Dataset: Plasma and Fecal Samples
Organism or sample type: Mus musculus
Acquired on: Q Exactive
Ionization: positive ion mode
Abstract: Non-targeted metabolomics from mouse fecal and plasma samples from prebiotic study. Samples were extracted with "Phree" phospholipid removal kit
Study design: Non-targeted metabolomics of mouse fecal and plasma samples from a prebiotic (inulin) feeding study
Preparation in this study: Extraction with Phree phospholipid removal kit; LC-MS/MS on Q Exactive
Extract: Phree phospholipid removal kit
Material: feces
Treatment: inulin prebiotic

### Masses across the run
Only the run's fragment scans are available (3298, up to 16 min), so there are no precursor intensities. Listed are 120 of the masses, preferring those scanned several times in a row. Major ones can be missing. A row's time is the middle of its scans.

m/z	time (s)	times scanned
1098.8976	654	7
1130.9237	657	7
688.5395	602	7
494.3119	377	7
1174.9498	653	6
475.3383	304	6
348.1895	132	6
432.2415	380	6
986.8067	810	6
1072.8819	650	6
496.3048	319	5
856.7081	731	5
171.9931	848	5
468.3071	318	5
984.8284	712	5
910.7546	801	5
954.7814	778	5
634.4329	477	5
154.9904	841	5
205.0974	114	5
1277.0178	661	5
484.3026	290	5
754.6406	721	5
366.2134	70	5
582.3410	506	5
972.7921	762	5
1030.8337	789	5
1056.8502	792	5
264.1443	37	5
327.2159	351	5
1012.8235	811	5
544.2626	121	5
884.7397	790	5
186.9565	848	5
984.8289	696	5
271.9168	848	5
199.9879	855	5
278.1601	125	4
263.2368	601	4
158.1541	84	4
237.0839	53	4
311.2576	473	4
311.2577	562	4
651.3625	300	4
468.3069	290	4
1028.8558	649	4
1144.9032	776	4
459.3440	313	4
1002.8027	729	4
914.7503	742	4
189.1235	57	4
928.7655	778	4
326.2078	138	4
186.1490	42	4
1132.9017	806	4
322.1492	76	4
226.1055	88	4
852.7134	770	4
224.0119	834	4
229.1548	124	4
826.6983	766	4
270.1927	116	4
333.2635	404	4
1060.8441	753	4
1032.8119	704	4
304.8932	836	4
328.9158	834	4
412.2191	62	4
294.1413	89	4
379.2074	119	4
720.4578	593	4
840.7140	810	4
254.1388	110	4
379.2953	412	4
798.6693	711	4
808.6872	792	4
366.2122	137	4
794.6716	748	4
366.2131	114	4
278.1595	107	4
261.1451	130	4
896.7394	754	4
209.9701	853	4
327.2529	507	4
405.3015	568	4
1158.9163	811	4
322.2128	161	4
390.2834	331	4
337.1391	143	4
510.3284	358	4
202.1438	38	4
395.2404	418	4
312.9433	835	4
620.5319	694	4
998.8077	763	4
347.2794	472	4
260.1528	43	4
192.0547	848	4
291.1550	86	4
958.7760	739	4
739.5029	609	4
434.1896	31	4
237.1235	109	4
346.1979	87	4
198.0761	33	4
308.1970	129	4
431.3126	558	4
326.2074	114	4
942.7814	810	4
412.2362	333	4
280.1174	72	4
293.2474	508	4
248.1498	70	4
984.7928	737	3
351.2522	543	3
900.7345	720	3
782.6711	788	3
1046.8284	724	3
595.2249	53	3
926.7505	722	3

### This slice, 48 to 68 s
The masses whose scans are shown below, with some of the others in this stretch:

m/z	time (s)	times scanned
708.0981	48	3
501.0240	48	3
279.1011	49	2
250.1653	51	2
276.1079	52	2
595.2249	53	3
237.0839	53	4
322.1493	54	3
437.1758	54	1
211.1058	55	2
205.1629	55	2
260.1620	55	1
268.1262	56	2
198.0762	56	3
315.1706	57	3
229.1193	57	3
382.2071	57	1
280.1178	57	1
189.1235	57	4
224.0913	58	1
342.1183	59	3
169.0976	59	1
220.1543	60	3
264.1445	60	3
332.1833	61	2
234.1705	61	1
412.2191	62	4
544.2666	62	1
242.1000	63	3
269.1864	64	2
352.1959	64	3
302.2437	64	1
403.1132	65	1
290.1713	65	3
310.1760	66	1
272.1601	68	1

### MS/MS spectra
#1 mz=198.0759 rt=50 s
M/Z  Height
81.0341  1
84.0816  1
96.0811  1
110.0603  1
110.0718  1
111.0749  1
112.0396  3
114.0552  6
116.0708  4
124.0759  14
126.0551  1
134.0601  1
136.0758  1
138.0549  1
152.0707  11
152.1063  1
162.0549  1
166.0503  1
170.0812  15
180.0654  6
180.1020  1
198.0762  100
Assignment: The ion is C9H12NO4+.
Chance of each structure for C9H13NO5 [M+H-H2O]+:
- Succinyl-L-proline, O=C(O)CCC(=O)N1CCCC1C(=O)O, p=0.19
- something else, p=0.81
Peaks:
- 81.0341 C5H5O+ (loss of C4H7NO3)
- 84.0816 C5H10N+ (loss of C4H2O4)
- 112.0396 C5H6NO2+ (loss of C4H6O2)
- 114.0552 C5H8NO2+ (loss of C4H4O2)
- 116.0708 C5H10NO2+ (loss of C4H2O2)
- 124.0759 C7H10NO+ (loss of C2H2O3)
- 126.0551 C6H8NO2+ (loss of C3H4O2)
- 134.0601 C8H8NO+ (loss of CH2O2 + H2O)
- 136.0758 C8H10NO+ (loss of CH2O3)
- 138.0549 C7H8NO2+ (loss of C2H4O2)
- 152.0707 C8H10NO2+ (loss of CH2O2)
- 162.0549 C9H8NO2+ (loss of 2 H2O)
- 166.0503 C8H8NO3+ (loss of CH4O)
- 170.0812 C8H12NO3+ (loss of CO)
- 180.0654 C9H10NO3+ (loss of H2O)
- 198.0762 precursor

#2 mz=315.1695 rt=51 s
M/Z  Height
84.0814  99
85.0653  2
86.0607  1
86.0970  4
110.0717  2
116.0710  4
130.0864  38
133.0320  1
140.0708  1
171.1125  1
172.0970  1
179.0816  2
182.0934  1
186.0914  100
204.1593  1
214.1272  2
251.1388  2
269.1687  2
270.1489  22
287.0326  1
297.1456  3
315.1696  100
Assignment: The ion is C18H23N2O3+.
Peaks:
- 84.0814 C5H10N+
- 86.0970 C5H12N+
- 116.0710 C5H10NO2+ (loss of C13H13NO)
- 130.0864 C6H12NO2+ (loss of C12H11NO)
- 186.0914 C12H12NO+ (loss of C6H11NO2)
- 270.1489 C17H20NO2+ (loss of CH3NO)
- 315.1696 precursor

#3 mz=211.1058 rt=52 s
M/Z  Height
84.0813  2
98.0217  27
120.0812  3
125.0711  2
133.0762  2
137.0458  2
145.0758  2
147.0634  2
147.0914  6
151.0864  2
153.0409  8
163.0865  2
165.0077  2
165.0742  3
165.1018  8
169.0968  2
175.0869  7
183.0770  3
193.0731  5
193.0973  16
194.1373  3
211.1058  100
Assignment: Small ions: 147.0914 C9H11N2+, 137.0458 C5H5N4O+, 84.0813 C5H10N+. No confident formula. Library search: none.

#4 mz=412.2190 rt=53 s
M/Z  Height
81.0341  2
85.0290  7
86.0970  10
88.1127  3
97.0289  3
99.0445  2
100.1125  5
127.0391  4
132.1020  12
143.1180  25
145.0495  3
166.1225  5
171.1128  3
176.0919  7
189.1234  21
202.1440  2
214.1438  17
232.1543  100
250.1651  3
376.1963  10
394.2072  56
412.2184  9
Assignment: Tentative composition C17H34NO10+.
Peaks:
- 85.0290 C4H5O2+
- 86.0970 C5H12N+
- 100.1125 C6H14N+
- 132.1020 C6H14NO2+
- 166.1225 C10H16NO+
- 176.0919 C7H14NO4+
- 214.1438 C11H20NO3+ (loss of C6H14O7)
- 232.1543 C11H22NO4+ (loss of C6H12O6)
- 376.1963 C17H30NO8+ (loss of 2 H2O)
- 394.2072 C17H32NO9+ (loss of H2O)
- 412.2184 precursor

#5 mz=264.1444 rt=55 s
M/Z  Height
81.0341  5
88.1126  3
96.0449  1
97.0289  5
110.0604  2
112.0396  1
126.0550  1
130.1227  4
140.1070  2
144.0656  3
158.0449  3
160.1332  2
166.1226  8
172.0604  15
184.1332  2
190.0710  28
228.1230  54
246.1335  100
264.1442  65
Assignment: [M+H]+ of C11H21NO6; a weak lead is 3,4,5,6-tetrahydroxy-N-(3-methylbutyl)oxane-2-carboxamide, CC(C)CCNC(=O)C1OC(O)C(O)C(O)C1O or something close to it.
Peaks:
- 81.0341 C5H5O+
- 97.0289 C5H5O2+
- 166.1226 C10H16NO+
- 190.0710 C7H12NO5+ (loss of C4H10O)
- 228.1230 C11H18NO4+ (loss of 2 H2O)
- 246.1335 C11H20NO5+ (loss of H2O)
- 264.1442 precursor

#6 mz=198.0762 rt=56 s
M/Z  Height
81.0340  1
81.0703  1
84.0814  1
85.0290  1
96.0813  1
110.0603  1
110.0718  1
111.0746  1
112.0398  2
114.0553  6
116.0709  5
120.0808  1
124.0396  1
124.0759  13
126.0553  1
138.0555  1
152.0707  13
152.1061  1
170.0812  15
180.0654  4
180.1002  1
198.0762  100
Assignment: The ion is C9H12NO4+.
Peaks:
- 81.0340 C5H5O+ (loss of C4H7NO3)
- 81.0703 C6H9+ (loss of C3H3NO4)
- 84.0814 C5H10N+ (loss of C4H2O4)
- 85.0290 C4H5O2+ (loss of C5H7NO2)
- 96.0813 C6H10N+ (loss of C3H2O4)
- 110.0603 C6H8NO+ (loss of C3H4O3)
- 112.0398 C5H6NO2+ (loss of C4H6O2)
- 114.0553 C5H8NO2+ (loss of C4H4O2)
- 116.0709 C5H10NO2+ (loss of C4H2O2)
- 120.0808 C8H10N+ (loss of CH2O4)
- 124.0396 C6H6NO2+ (loss of C3H6O2)
- 124.0759 C7H10NO+ (loss of C2H2O3)
- 126.0553 C6H8NO2+ (loss of C3H4O2)
- 138.0555 C7H8NO2+ (loss of C2H4O2)
- 152.0707 C8H10NO2+ (loss of CH2O2)
- 170.0812 C8H12NO3+ (loss of CO)
- 180.0654 C9H10NO3+ (loss of H2O)
- 198.0762 precursor

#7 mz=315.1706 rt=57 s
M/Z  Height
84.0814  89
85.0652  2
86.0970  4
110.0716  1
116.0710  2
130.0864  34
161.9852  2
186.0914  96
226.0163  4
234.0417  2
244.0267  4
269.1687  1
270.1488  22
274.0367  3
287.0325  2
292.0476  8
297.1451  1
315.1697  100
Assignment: The ion is C18H23N2O3+.
Peaks:
- 84.0814 C5H10N+
- 86.0970 C5H12N+
- 130.0864 C6H12NO2+ (loss of C12H11NO)
- 186.0914 C12H12NO+ (loss of C6H11NO2)
- 270.1488 C17H20NO2+ (loss of CH3NO)
- 315.1697 precursor

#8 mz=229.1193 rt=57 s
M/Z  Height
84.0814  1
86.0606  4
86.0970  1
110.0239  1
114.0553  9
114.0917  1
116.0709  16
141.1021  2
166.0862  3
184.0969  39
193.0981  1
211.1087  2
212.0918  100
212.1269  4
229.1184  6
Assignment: C10H17N2O4+; most likely C10H16N2O4 as [M+H]+. No structure assigned.
Chance of each structure for C10H16N2O4 [M+H]+:
- NC(=O)CCCC(=O)N1CCCC1C(=O)O (in silico), p=0.21
- something else, p=0.79
Peaks:
- 86.0606 C4H8NO+ (loss of C6H9NO3)
- 114.0553 C5H8NO2+ (loss of C5H9NO2)
- 116.0709 C5H10NO2+ (loss of C5H7NO2)
- 184.0969 C9H14NO3+ (loss of CH3NO)
- 212.0918 C10H14NO4+ (loss of NH3)
- 229.1184 precursor

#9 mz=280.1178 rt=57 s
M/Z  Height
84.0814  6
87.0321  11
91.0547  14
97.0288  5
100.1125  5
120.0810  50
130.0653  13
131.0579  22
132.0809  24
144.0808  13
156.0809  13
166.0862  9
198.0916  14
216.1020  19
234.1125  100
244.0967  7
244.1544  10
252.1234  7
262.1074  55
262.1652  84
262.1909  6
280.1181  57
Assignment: The ion is C14H18NO5+.
Chance of each structure for C14H19NO6 [M+H-H2O]+:
- O=C(O)C(Cc1ccccc1)NCC(=O)C(O)C(O)CO, p=0.27
- O=C(O)C(Cc1ccccc1)NCC1(O)OCC(O)C1O, p=0.11
- something else, p=0.62
Peaks:
- 84.0814 C5H10N+ (loss of C9H8O5)
- 91.0547 C7H7+ (loss of C7H11NO5)
- 97.0288 C5H5O2+ (loss of C9H13NO3)
- 100.1125 C6H14N+ (loss of C8H4O5)
- 120.0810 C8H10N+ (loss of C6H8O5)
- 130.0653 C9H8N+ (loss of C5H10O5)
- 132.0809 C9H10N+ (loss of C5H8O5)
- 144.0808 C10H10N+ (loss of C4H8O5)
- 156.0809 C11H10N+ (loss of C3H8O5)
- 166.0862 C9H12NO2+ (loss of C5H6O3)
- 198.0916 C13H12NO+
- 216.1020 C13H14NO2+ (loss of CH2O2 + H2O)
- 234.1125 C13H16NO3+ (loss of CH2O2)
- 244.0967 C14H14NO3+ (loss of 2 H2O)
- 252.1234 C13H18NO4+ (loss of CO)
- 262.1074 C14H16NO4+ (loss of H2O)
- 280.1181 precursor

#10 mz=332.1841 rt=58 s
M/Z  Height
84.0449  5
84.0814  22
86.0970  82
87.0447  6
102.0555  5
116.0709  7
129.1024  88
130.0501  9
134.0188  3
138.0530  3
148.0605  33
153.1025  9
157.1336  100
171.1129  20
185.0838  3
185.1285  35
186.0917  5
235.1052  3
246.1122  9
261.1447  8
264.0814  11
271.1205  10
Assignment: Small ions: 171.1129 C8H15N2O2+, 157.1336 C8H17N2O+, 153.1025 C8H13N2O+, 130.0501 C5H8NO3+, 129.1024 C6H13N2O+, 116.0709 C5H10NO2+, 102.0555 C4H8NO2+, 87.0447 C4H7O2+, 86.0970 C5H12N+, 84.0814 C5H10N+, 84.0449 C4H6NO+. Often a marker: 86.0970 (leucine or isoleucine immonium), 84.0814 (lysine or pipecolate immonium); isomers are possible. No confident formula. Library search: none.

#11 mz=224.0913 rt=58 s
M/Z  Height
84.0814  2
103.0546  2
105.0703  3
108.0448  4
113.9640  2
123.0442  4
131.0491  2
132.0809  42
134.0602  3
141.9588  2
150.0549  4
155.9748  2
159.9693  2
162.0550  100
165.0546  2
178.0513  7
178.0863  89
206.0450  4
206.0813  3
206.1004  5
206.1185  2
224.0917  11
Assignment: C11H14NO4+; most likely C11H13NO4 as [M+H]+. No structure assigned.
Chance of each structure for C11H13NO4 [M+H]+:
- 2-(carboxymethylamino)-3-phenylpropanoic acid, O=C(O)CNC(Cc1ccccc1)C(=O)O, p=0.18
- something else, p=0.82
Peaks:
- 123.0442 C7H7O2+ (loss of C4H7NO2)
- 132.0809 C9H10N+ (loss of C2H4O4)
- 150.0549 C8H8NO2+ (loss of C3H6O2)
- 162.0550 C9H8NO2+ (loss of C2H6O2)
- 178.0863 C10H12NO2+ (loss of CH2O2)
- 224.0917 precursor

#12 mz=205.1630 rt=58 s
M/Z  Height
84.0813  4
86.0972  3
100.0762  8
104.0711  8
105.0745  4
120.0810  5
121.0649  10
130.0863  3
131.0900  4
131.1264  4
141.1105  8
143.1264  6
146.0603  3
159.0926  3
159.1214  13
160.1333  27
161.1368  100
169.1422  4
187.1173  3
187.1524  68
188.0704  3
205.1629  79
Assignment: The ion is C10H22NO3+. What was isolated is the M+1 isotope of that ion.

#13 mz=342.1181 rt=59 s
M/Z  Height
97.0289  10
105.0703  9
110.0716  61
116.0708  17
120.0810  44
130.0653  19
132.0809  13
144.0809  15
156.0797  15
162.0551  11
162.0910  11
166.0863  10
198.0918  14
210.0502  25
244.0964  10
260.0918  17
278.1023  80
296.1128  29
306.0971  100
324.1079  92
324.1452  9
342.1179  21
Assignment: C15H20NO8+; most likely C15H19NO8 as [M+H]+. No structure assigned.
Chance of each structure for C15H19NO8 [M+H]+:
- O=C(O)C(Cc1ccccc1)NC(=O)C1OC(O)C(O)C(O)C1O (in silico), p=0.11
- O=CC(O)C(O)C(O)C(O)C(=O)NC(Cc1ccccc1)C(=O)O (in silico), p=0.05
- something else, p=0.84
Peaks:
- 97.0289 C5H5O2+
- 105.0703 C8H9+
- 116.0708 C5H10NO2+
- 120.0810 C8H10N+
- 130.0653 C9H8N+
- 132.0809 C9H10N+
- 144.0809 C10H10N+ (loss of C5H10O8)
- 162.0551 C9H8NO2+ (loss of C6H12O6)
- 162.0910 C10H12NO+ (loss of C5H8O7)
- 166.0863 C9H12NO2+ (loss of C6H8O6)
- 198.0918 C13H12NO+
- 244.0964 C14H14NO3+
- 260.0918 C14H14NO4+
- 278.1023 C14H16NO5+ (loss of CH2O2 + H2O)
- 296.1128 C14H18NO6+ (loss of CH2O2)
- 306.0971 C15H16NO6+ (loss of 2 H2O)
- 324.1079 C15H18NO7+ (loss of H2O)
- 342.1179 precursor

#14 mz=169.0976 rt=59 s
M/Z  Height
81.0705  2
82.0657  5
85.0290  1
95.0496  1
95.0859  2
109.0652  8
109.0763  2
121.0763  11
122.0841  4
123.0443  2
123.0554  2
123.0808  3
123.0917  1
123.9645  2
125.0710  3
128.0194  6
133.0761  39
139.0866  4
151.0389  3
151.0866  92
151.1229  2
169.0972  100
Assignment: C8H13N2O2+; most likely C8H12N2O2 as [M+H]+. No structure assigned.
Chance of each structure for C8H12N2O2 [M+H]+:
- 2-[5-(2-hydroxyethyl)pyrazin-2-yl]ethanol, OCCc1cnc(CCO)cn1, p=0.34
- 2-[3-(2-hydroxyethyl)pyrazin-2-yl]ethanol, OCCc1nccnc1CCO, p=0.25
- something else, p=0.41
Peaks:
- 82.0657 C5H8N+ (loss of C3H5NO2)
- 109.0652 C7H9O+ (loss of CH4N2O)
- 121.0763 C7H9N2+ (loss of CH4O2)
- 133.0761 C8H9N2+ (loss of 2 H2O)
- 151.0866 C8H11N2O+ (loss of H2O)
- 169.0972 precursor

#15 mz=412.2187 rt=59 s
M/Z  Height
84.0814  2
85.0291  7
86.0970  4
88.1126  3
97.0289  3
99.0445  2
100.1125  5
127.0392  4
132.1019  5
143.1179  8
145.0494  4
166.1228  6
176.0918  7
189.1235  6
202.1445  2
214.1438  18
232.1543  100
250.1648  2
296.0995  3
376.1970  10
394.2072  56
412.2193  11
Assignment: Tentative composition C17H34NO10+.
Peaks:
- 85.0291 C4H5O2+
- 100.1125 C6H14N+
- 132.1019 C6H14NO2+
- 166.1228 C10H16NO+
- 176.0918 C7H14NO4+
- 214.1438 C11H20NO3+ (loss of C6H14O7)
- 232.1543 C11H22NO4+ (loss of C6H12O6)
- 376.1970 C17H30NO8+ (loss of 2 H2O)
- 394.2072 C17H32NO9+ (loss of H2O)
- 412.2193 precursor

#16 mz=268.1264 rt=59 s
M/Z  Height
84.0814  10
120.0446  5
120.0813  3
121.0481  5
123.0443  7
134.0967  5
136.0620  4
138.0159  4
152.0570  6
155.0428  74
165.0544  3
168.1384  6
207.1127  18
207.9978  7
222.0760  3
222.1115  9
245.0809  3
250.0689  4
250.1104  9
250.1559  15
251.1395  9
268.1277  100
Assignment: C10H19N3NaO4+; most likely C10H19N3O4 as [M+Na]+. No structure assigned. This ion alone may not settle the call.
Peaks:
- 84.0814 C5H10N+ (loss of C5H9N2NaO4)
- 120.0446 C7H6NO+
- 120.0813 C8H10N+
- 123.0443 C7H7O2+
- 134.0967 C9H12N+
- 138.0159 C4H5NNaO3+ (loss of C6H14N2O)
- 155.0428 C4H8N2NaO3+ (loss of C6H11NO)
- 165.0544 C9H9O3+
- 268.1277 precursor

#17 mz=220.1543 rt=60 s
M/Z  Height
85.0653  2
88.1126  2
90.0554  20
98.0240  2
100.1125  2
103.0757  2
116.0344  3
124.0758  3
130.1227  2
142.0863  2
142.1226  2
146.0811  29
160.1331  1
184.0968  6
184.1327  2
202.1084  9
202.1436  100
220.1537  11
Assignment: The ion is C10H22NO4+.
Peaks:
- 90.0554 C3H8NO2+ (loss of C7H14O2)
- 146.0811 C6H12NO3+ (loss of C4H10O)
- 202.1436 C10H20NO3+ (loss of H2O)
- 220.1537 precursor

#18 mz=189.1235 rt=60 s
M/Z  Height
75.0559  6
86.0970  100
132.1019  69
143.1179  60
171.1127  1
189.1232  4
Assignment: The ion is C8H17N2O3+.
Peaks:
- 75.0559 C2H7N2O+ (loss of C6H10O2)
- 86.0970 C5H12N+ (loss of C3H5NO3)
- 132.1019 C6H14NO2+ (loss of C2H3NO)
- 143.1179 C7H15N2O+ (loss of CH2O2)
- 189.1232 precursor

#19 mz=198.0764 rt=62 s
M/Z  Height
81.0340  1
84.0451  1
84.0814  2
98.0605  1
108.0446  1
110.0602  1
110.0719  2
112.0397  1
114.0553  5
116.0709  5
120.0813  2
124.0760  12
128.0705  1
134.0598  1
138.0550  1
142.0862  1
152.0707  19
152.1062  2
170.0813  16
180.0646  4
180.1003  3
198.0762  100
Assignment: The ion is C9H12NO4+.
Peaks:
- 81.0340 C5H5O+ (loss of C4H7NO3)
- 84.0451 C4H6NO+ (loss of C5H6O3)
- 84.0814 C5H10N+ (loss of C4H2O4)
- 98.0605 C5H8NO+ (loss of C4H4O3)
- 108.0446 C6H6NO+ (loss of C3H6O3)
- 110.0602 C6H8NO+ (loss of C3H4O3)
- 112.0397 C5H6NO2+ (loss of C4H6O2)
- 114.0553 C5H8NO2+ (loss of C4H4O2)
- 116.0709 C5H10NO2+ (loss of C4H2O2)
- 120.0813 C8H10N+ (loss of CH2O4)
- 124.0760 C7H10NO+ (loss of C2H2O3)
- 128.0705 C6H10NO2+ (loss of C3H2O2)
- 134.0598 C8H8NO+ (loss of CH2O2 + H2O)
- 138.0550 C7H8NO2+ (loss of C2H4O2)
- 142.0862 C7H12NO2+ (loss of C2O2)
- 152.0707 C8H10NO2+ (loss of CH2O2)
- 170.0813 C8H12NO3+ (loss of CO)
- 198.0762 precursor

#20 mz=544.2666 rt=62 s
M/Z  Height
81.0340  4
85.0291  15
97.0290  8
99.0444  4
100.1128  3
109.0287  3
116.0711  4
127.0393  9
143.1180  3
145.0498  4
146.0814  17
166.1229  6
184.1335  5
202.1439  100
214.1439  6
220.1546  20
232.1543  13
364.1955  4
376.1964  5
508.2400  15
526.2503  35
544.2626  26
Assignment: Small ions: 166.1229 C10H16NO+, 146.0814 C6H12NO3+, 127.0393 C6H7O3+, 97.0290 C5H5O2+, 85.0291 C4H5O2+. No confident formula. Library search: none.

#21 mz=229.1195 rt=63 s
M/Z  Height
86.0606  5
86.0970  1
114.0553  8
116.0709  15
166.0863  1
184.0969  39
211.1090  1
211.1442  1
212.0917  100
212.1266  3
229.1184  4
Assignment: C10H17N2O4+; most likely C10H16N2O4 as [M+H]+. No structure assigned.
Chance of each structure for C10H16N2O4 [M+H]+:
- NC(=O)CCCC(=O)N1CCCC1C(=O)O (in silico), p=0.21
- something else, p=0.79
Peaks:
- 86.0606 C4H8NO+ (loss of C6H9NO3)
- 114.0553 C5H8NO2+ (loss of C5H9NO2)
- 116.0709 C5H10NO2+ (loss of C5H7NO2)
- 184.0969 C9H14NO3+ (loss of CH3NO)
- 212.0917 C10H14NO4+ (loss of NH3)
- 229.1184 precursor

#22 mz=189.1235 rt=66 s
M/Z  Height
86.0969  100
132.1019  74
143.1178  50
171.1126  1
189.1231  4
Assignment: C8H17N2O3+; most likely C8H16N2O3 as [M+H]+. No structure assigned.
Chance of each structure for C8H16N2O3 [M+H]+:
- Gly-Ile, CCC(C)C(NC(=O)CN)C(=O)O, p=0.16
- Gly-Leu, CC(C)CC(NC(=O)CN)C(=O)O, p=0.12
- something else, p=0.72
Peaks:
- 86.0969 C5H12N+ (loss of C3H5NO3)
- 132.1019 C6H14NO2+ (loss of C2H3NO)
- 143.1178 C7H15N2O+ (loss of CH2O2)
- 189.1231 precursor

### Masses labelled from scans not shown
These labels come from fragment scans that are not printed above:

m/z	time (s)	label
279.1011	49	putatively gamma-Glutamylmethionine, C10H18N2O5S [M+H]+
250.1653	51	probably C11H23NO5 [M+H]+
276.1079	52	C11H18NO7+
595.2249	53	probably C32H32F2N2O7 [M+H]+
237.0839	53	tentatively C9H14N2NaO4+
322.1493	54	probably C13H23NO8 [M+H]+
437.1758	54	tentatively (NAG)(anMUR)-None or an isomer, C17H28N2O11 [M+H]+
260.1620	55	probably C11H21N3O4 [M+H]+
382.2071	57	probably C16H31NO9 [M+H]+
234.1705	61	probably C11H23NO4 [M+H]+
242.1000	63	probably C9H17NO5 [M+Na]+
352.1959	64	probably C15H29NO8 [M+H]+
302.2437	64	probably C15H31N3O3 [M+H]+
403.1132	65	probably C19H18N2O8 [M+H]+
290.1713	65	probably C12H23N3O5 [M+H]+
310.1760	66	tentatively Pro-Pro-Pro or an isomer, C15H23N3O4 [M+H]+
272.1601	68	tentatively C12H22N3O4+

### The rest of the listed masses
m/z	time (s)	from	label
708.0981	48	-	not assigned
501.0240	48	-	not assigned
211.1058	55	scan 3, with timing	probably [M+Na]+ of the molecule that gives 189.1235 (C8H16N2O3)
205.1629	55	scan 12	perhaps an isotope peak of C10H22NO3+
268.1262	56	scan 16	probably C10H19N3O4 [M+Na]+
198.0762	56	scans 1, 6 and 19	C9H12NO4+
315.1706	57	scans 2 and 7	C18H23N2O3+
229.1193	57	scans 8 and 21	probably C10H16N2O4 [M+H]+
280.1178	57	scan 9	C14H18NO5+
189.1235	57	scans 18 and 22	probably C8H16N2O3 [M+H]+
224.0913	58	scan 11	probably C11H13NO4 [M+H]+
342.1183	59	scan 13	probably C15H19NO8 [M+H]+
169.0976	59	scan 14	probably C8H12N2O2 [M+H]+
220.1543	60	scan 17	C10H22NO4+
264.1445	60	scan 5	tentatively 3,4,5,6-tetrahydroxy-N-(3-methylbutyl)oxane-2-carboxamide or an isomer, C11H21NO6 [M+H]+
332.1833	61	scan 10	not assigned
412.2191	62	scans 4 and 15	tentatively C17H34NO10+
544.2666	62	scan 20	not assigned
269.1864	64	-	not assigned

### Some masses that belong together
- At 57 s, 2 masses probably come from one molecule, C8H16N2O3: 189.1235 [M+H]+ and 211.1058 [M+Na]+.